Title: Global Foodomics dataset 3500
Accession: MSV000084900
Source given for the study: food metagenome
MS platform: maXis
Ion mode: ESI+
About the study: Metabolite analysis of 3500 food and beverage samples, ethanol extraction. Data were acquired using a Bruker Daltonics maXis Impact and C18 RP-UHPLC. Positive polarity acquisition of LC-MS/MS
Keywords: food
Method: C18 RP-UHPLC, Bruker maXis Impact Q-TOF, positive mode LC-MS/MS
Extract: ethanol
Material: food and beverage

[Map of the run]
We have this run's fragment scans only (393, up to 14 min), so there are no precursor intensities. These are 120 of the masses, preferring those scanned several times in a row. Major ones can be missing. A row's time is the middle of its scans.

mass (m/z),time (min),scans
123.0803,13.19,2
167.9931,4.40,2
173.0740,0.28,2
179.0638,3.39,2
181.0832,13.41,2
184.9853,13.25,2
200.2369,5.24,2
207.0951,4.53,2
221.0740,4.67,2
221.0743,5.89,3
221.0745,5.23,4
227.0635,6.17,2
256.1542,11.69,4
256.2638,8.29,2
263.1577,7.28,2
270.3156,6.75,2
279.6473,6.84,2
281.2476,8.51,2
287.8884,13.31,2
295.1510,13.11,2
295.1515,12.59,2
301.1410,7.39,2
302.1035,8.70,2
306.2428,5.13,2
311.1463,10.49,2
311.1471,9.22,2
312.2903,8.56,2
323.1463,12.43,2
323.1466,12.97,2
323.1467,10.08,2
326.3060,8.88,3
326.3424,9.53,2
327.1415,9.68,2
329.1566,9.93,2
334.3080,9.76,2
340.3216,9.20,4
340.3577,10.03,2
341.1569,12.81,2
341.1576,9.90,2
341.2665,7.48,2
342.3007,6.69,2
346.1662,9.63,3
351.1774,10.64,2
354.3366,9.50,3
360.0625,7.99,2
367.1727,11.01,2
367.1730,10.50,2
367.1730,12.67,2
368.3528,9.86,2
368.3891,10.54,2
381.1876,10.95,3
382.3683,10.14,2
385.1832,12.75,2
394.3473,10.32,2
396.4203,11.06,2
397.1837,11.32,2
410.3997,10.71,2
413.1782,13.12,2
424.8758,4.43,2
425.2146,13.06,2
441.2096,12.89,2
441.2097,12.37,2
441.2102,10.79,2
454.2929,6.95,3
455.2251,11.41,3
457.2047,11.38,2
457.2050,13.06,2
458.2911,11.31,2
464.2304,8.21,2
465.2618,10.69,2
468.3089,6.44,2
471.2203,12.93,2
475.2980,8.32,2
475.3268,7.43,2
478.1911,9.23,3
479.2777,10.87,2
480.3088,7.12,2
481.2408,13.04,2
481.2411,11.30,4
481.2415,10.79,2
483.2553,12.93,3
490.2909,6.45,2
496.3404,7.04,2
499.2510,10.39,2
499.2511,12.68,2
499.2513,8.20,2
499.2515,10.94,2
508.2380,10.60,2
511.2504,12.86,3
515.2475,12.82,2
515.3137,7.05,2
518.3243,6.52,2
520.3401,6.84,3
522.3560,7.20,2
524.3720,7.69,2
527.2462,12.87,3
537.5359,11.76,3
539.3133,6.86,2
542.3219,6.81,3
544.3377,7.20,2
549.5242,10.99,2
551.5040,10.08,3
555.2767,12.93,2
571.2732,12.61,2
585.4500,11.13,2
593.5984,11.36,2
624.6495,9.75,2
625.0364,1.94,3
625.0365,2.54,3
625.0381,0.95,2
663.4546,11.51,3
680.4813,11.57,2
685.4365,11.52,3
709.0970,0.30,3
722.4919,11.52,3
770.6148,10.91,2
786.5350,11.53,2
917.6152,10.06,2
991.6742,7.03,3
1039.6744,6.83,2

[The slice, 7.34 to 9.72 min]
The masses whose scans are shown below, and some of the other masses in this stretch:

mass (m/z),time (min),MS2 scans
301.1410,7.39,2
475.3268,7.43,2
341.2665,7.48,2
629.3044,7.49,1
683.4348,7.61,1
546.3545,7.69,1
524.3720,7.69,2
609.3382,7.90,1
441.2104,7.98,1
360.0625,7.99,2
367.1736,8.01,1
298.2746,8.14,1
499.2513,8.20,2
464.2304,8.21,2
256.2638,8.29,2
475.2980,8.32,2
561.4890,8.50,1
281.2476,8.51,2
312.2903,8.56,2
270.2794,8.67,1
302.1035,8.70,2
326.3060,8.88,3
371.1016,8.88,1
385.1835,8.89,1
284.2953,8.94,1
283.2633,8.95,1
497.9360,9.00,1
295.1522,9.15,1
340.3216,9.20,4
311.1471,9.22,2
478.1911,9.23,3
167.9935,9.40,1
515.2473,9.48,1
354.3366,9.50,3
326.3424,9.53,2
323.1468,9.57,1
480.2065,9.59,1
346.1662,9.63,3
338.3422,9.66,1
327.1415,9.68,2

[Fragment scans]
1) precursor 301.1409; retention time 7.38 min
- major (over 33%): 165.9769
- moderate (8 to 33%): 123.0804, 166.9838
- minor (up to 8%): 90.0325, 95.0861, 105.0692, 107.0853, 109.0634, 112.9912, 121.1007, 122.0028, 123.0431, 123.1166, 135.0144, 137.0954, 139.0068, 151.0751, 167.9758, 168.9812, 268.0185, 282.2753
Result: The ion is C16H22NaO4+. Another ion of the same compound would help confirm this. Much of the strong signal is not assigned to this ion.

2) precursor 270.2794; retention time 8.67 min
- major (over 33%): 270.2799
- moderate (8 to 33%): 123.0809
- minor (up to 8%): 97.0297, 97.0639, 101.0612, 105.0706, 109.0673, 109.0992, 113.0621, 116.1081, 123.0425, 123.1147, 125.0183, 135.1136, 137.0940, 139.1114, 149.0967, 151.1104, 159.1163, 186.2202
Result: The ion is C17H36NO+. A better scan would help confirm this.

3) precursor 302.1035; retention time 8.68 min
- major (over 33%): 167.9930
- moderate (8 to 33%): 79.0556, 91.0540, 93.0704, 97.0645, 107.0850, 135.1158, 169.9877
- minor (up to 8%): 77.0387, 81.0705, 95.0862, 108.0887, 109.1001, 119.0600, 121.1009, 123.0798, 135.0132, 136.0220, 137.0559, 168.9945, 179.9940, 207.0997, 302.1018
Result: Tentative composition C17H20NS2+. (p = 0.58).
Fragment ions:
- m/z 302.1018 precursor
- m/z 167.9930 C7H6NS2+ (C10H14 lost)
- m/z 135.1158 C10H15+ (C7H5NS2 lost)
- m/z 107.0850 C8H11+ (C9H9NS2 lost)
- m/z 93.0704 C7H9+
- m/z 91.0540 C7H7+

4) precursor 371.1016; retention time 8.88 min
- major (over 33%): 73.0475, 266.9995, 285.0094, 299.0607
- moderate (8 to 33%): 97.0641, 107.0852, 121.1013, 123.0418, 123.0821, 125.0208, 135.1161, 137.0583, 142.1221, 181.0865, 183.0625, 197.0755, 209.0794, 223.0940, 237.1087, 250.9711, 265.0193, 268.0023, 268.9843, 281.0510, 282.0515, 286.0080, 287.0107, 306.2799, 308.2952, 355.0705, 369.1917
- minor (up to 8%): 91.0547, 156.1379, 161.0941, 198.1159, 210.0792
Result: Low-mass fragments fit 156.1379 C9H18NO+, 142.1221 C8H16NO+, 121.1013 C9H13+, 107.0852 C8H11+, 91.0547 C7H7+.

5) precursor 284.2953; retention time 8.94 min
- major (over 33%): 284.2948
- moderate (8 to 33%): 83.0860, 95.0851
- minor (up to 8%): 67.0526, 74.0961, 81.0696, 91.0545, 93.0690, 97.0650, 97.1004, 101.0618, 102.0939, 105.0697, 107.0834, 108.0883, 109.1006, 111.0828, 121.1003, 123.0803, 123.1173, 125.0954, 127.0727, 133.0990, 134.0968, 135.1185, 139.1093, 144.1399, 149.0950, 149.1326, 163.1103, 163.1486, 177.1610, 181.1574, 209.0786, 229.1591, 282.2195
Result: Tentative composition C18H38NO+.

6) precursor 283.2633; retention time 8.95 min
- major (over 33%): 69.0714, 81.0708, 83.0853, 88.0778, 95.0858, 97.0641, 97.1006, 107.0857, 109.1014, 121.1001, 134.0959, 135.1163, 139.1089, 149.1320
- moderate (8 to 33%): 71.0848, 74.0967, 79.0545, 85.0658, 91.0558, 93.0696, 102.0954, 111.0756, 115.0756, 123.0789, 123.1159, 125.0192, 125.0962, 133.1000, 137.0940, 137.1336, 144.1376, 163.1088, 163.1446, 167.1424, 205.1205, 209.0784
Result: C18H35O2+; most likely C18H34O2 as [M+H]+. No structure assigned. (p = 0.74).
Fragment ions:
- m/z 167.1424 C11H19O+ (C7H16O lost)
- m/z 149.1320 C11H17+
- m/z 135.1163 C10H15+
- m/z 125.0962 C8H13O+ (C10H22O lost)
- m/z 123.1159 C9H15+ (C9H20O2 lost)
- m/z 121.1001 C9H13+
- m/z 115.0756 C6H11O2+ (C12H24 lost)
- m/z 109.1014 C8H13+ (C10H22O2 lost)
- m/z 107.0857 C8H11+
- m/z 97.1006 C7H13+ (C11H22O2 lost)
- m/z 97.0641 C6H9O+ (C12H26O lost)
- m/z 95.0858 C7H11+ (C11H24O2 lost)
- m/z 93.0696 C7H9+
- m/z 83.0853 C6H11+
- m/z 79.0545 C6H7+
- m/z 71.0848 C5H11+

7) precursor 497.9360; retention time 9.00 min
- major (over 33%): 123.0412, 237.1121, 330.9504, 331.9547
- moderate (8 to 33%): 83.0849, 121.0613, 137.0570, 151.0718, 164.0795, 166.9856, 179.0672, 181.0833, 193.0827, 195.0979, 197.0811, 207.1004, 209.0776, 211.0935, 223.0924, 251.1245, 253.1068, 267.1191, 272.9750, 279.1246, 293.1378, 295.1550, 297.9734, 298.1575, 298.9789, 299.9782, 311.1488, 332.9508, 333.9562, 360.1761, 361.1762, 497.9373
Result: Reads as inorganic or metal-containing ion. A better scan would help confirm this. (p = 0.78)

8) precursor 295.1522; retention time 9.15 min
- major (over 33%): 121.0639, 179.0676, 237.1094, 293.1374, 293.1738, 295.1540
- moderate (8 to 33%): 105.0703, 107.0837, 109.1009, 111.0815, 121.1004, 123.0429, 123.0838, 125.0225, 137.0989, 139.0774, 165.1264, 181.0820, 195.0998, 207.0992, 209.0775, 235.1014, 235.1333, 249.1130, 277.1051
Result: Low-mass fragments fit 109.1009 C8H13+, 105.0703 C8H9+.

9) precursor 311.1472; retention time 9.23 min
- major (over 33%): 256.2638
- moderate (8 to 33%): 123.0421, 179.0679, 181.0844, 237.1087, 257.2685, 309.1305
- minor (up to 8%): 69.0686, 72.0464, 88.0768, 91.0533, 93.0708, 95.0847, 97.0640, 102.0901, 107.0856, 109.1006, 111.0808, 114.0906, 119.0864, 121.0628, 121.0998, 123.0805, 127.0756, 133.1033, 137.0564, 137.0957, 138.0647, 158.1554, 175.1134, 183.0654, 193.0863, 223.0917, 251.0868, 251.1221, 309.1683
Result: Tentative composition C14H24NaO6+. The call may need more than this one scan. Much of the strong signal is not assigned to this ion.

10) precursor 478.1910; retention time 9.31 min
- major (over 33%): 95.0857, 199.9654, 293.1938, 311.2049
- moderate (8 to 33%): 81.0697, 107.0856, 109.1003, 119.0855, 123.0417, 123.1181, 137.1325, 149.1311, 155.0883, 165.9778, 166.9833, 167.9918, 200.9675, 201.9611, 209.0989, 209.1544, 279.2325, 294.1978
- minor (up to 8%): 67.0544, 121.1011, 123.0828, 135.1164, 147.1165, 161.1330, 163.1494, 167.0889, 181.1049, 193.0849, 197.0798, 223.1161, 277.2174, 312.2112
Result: Low-mass fragments fit 147.1165 C11H15+, 137.1325 C10H17+, 135.1164 C10H15+, 121.1011 C9H13+, 119.0855 C9H11+, 107.0856 C8H11+, 95.0857 C7H11+, 81.0697 C6H9+, 67.0544 C5H7+.

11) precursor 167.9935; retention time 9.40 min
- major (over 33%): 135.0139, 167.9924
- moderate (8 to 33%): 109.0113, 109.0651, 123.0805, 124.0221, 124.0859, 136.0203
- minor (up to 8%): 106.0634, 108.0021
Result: Likely 2-Mercaptobenzothiazole, Sc1nc2ccccc2s1 or a close isomer (C7H5NS2, [M+H]+). (p = 0.73).
Possible structures for C7H5NS2 [M+H]+ (probability):
- 2-Mercaptobenzothiazole, Sc1nc2ccccc2s1 44%
- not listed 56%
Fragment ions:
- m/z 167.9924 precursor
- m/z 135.0139 C7H5NS+•
- m/z 124.0221 C6H6NS+ (CS lost)
- m/z 109.0113 C6H5S+ (CHNS lost)
- m/z 108.0021 C6H4S+•

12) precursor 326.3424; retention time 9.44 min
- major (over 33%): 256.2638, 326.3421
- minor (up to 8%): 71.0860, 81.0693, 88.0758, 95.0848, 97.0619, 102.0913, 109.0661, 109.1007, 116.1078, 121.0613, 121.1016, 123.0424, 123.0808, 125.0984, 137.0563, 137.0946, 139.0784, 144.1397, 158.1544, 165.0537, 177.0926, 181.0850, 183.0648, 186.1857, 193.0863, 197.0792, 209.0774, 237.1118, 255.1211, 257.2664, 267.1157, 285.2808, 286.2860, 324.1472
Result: C21H44NO+; most likely C21H43NO as [M+H]+. No structure assigned. (p = 0.95). Likely class: Fatty Acyls.
Possible structures for C21H43NO [M+H]+ (probability):
- amylamine-C16:0, CCCCCCCCCCCCCCCC(=O)NCCCCC 9%
- CCCCCCCCCCCCCCCC(=O)NCC(C)CC (in silico) 4%
- not listed 87%
Fragment ions:
- m/z 326.3421 precursor
- m/z 256.2638 C16H34NO+ (C5H10 lost)
- m/z 158.1544 C9H20NO+ (C12H24 lost)
- m/z 116.1078 C6H14NO+
- m/z 102.0913 C5H12NO+
- m/z 88.0758 C4H10NO+

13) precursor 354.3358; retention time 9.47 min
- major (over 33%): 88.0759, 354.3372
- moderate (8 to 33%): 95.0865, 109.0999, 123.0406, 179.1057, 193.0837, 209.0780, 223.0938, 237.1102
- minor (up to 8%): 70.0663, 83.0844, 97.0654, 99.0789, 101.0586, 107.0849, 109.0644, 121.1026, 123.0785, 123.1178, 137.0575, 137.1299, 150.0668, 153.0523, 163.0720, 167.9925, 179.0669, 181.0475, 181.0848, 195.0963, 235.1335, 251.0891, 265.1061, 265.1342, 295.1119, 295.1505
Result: Tentative composition C22H44NO2+. (p = 0.53).
Fragment ions:
- m/z 354.3372 precursor
- m/z 109.0644 C7H9O+
- m/z 107.0849 C8H11+
- m/z 97.0654 C6H9O+
- m/z 88.0759 C4H10NO+
- m/z 83.0844 C6H11+

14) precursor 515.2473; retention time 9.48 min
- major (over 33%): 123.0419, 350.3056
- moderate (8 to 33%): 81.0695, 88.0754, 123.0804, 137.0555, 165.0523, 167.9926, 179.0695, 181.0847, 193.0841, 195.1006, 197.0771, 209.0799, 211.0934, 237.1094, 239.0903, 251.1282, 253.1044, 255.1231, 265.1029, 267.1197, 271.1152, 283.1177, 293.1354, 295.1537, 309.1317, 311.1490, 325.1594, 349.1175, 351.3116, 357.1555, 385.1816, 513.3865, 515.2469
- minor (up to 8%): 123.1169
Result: Tentative composition C21H35N6O9+. The call may need more than this one scan. (p = 0.65).
Fragment ions:
- m/z 515.2469 precursor
- m/z 385.1816 C15H25N6O6+ (C6H10O3 lost)
- m/z 357.1555 C18H21N4O4+
- m/z 325.1594 C12H25N2O8+ (C9H10N4O lost)
- m/z 311.1490 C16H23O6+
- m/z 295.1537 C16H23O5+
- m/z 293.1354 C12H17N6O3+
- m/z 271.1152 C9H15N6O4+
- m/z 267.1197 C10H15N6O3+
- m/z 265.1029 C9H17N2O7+
- m/z 253.1044 C9H13N6O3+
- m/z 239.0903 C12H15O5+
- m/z 211.0934 C7H11N6O2+
- m/z 195.1006 C11H15O3+
- m/z 179.0695 C10H11O3+
- m/z 123.1169 C9H15+
- m/z 88.0754 C4H10NO+
- m/z 81.0695 C6H9+

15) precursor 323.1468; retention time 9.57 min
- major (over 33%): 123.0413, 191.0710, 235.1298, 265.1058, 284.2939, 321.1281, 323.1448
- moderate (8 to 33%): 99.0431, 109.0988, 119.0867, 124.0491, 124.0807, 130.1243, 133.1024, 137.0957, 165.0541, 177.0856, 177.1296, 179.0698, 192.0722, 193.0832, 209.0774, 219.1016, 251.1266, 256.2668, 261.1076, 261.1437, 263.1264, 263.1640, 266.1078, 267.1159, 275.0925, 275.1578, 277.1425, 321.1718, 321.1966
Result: Tentative composition C15H24NaO6+.

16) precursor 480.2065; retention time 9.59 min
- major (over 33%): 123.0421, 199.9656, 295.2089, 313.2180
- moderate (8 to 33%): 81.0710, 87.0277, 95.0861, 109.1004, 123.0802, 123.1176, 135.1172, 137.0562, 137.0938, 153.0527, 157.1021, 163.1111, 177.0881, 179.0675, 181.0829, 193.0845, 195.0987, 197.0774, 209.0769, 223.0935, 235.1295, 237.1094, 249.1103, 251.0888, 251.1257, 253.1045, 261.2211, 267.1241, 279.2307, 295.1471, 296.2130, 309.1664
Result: Low-mass fragments fit 135.1172 C10H15+.

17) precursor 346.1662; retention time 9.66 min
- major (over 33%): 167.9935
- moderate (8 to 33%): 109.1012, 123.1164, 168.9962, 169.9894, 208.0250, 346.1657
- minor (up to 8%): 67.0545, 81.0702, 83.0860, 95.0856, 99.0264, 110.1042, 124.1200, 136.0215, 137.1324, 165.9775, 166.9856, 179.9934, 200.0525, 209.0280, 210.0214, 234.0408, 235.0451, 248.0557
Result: Tentative composition C19H24NO5+. The call may need more than this one scan. (p = 0.58).
Fragment ions:
- m/z 346.1657 precursor
- m/z 137.1324 C10H17+
- m/z 123.1164 C9H15+
- m/z 109.1012 C8H13+
- m/z 95.0856 C7H11+
- m/z 81.0702 C6H9+

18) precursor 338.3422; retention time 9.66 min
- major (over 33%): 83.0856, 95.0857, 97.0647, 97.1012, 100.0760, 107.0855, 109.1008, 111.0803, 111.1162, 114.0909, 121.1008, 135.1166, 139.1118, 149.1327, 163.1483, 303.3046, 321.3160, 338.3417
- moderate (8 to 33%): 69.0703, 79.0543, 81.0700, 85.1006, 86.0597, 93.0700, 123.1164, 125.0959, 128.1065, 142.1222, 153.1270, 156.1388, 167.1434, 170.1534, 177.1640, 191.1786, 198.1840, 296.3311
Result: C22H44NO+; most likely C22H43NO as [M+H]+. No structure assigned. (p = 0.97). Likely class: Fatty Acyls.
Fragment ions:
- m/z 338.3417 precursor
- m/z 321.3160 C22H41O+ (NH3 lost)
- m/z 303.3046 C22H39+ (H2O + NH3 lost)
- m/z 296.3311 C20H42N+ (C2H2O lost)
- m/z 177.1640 C13H21+
- m/z 170.1534 C10H20NO+ (C12H24 lost)
- m/z 167.1434 C11H19O+ (C11H25N lost)
- m/z 163.1483 C12H19+
- m/z 156.1388 C9H18NO+ (C13H26 lost)
- m/z 153.1270 C10H17O+ (C12H27N lost)
- m/z 149.1327 C11H17+
- m/z 142.1222 C8H16NO+ (C14H28 lost)
- m/z 139.1118 C9H15O+ (C13H29N lost)
- m/z 135.1166 C10H15+
- m/z 128.1065 C7H14NO+
- m/z 125.0959 C8H13O+
- m/z 123.1164 C9H15+
- m/z 121.1008 C9H13+
- m/z 114.0909 C6H12NO+
- m/z 111.1162 C8H15+
- m/z 111.0803 C7H11O+
- m/z 109.1008 C8H13+
- m/z 107.0855 C8H11+
- m/z 100.0760 C5H10NO+
- m/z 97.1012 C7H13+
- m/z 97.0647 C6H9O+
- m/z 95.0857 C7H11+
- m/z 93.0700 C7H9+
- m/z 86.0597 C4H8NO+
- m/z 85.1006 C6H13+
- m/z 83.0856 C6H11+
- m/z 81.0700 C6H9+
- m/z 79.0543 C6H7+
- m/z 69.0703 C5H9+

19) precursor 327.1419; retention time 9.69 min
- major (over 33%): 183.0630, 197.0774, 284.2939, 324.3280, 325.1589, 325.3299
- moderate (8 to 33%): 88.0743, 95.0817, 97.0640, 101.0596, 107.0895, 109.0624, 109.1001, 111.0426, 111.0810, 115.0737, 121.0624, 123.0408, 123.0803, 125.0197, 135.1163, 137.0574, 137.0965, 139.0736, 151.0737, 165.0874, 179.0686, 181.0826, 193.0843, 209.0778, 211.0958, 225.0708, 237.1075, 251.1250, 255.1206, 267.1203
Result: Tentative composition C14H24NaO7+. (p = 0.63).
Fragment ions:
- m/z 267.1203 C12H20NaO5+ (C2H4O2 lost)
- m/z 255.1206 C11H20NaO5+ (C3H4O2 lost)
- m/z 251.1250 C12H20NaO4+ (C2H4O3 lost)
- m/z 211.0958 C11H15O4+
- m/z 197.0774 C8H14NaO4+ (C6H10O3 lost)
- m/z 183.0630 C7H12NaO4+ (C7H12O3 lost)
- m/z 179.0686 C8H12NaO3+ (C6H12O4 lost)
- m/z 165.0874 C8H14NaO2+ (C6H10O5 lost)
- m/z 151.0737 C7H12NaO2+ (C7H12O5 lost)
- m/z 139.0736 C6H12NaO2+ (C8H12O5 lost)
- m/z 137.0965 C9H13O+ (C5H11NaO6 lost)
- m/z 135.1163 C10H15+ (C4H9NaO7 lost)
- m/z 121.0624 C6H10NaO+
- m/z 111.0810 C7H11O+
- m/z 109.1001 C8H13+
- m/z 109.0624 C5H10NaO+
- m/z 101.0596 C5H9O2+
- m/z 97.0640 C6H9O+

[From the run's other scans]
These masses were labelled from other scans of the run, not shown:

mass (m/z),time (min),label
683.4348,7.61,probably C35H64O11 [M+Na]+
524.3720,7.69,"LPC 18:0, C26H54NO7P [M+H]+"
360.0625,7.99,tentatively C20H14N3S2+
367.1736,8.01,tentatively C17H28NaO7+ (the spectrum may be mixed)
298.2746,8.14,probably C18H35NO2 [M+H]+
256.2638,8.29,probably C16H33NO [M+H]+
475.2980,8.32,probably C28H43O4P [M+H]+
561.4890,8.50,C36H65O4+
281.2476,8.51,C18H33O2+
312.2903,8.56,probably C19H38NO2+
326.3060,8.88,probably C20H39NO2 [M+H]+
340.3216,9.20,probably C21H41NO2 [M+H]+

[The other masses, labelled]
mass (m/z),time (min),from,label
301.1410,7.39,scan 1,probably C16H22NaO4+ (the spectrum may be mixed)
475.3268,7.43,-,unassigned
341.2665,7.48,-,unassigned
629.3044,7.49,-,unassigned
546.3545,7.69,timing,probably [M+Na]+ of the molecule that gives 524.3720 (LPC 18:0)
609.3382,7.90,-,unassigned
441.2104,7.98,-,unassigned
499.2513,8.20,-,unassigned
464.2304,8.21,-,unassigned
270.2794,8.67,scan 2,probably C17H36NO+
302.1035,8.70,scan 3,tentatively C17H20NS2+
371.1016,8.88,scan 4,unassigned
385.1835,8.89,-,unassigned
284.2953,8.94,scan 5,tentatively C18H38NO+
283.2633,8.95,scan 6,probably C18H34O2 [M+H]+
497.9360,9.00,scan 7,probably an inorganic or metal-containing ion
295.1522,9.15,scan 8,unassigned
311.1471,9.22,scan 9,tentatively C14H24NaO6+ (the spectrum may be mixed)
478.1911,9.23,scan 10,unassigned
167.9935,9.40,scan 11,"likely 2-Mercaptobenzothiazole or an isomer, C7H5NS2 [M+H]+, usually a lab contaminant"
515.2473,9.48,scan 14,tentatively C21H35N6O9+
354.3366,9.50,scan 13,tentatively C22H44NO2+
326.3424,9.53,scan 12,probably C21H43NO [M+H]+
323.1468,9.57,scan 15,tentatively C15H24NaO6+
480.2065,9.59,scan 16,unassigned
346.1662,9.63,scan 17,tentatively C19H24NO5+
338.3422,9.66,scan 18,probably C22H43NO [M+H]+
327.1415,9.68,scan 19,tentatively C14H24NaO7+

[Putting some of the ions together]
- At 7.69 min, 2 masses probably come from one molecule, LPC 18:0 (C26H54NO7P): 524.3720 [M+H]+ and 546.3545 [M+Na]+.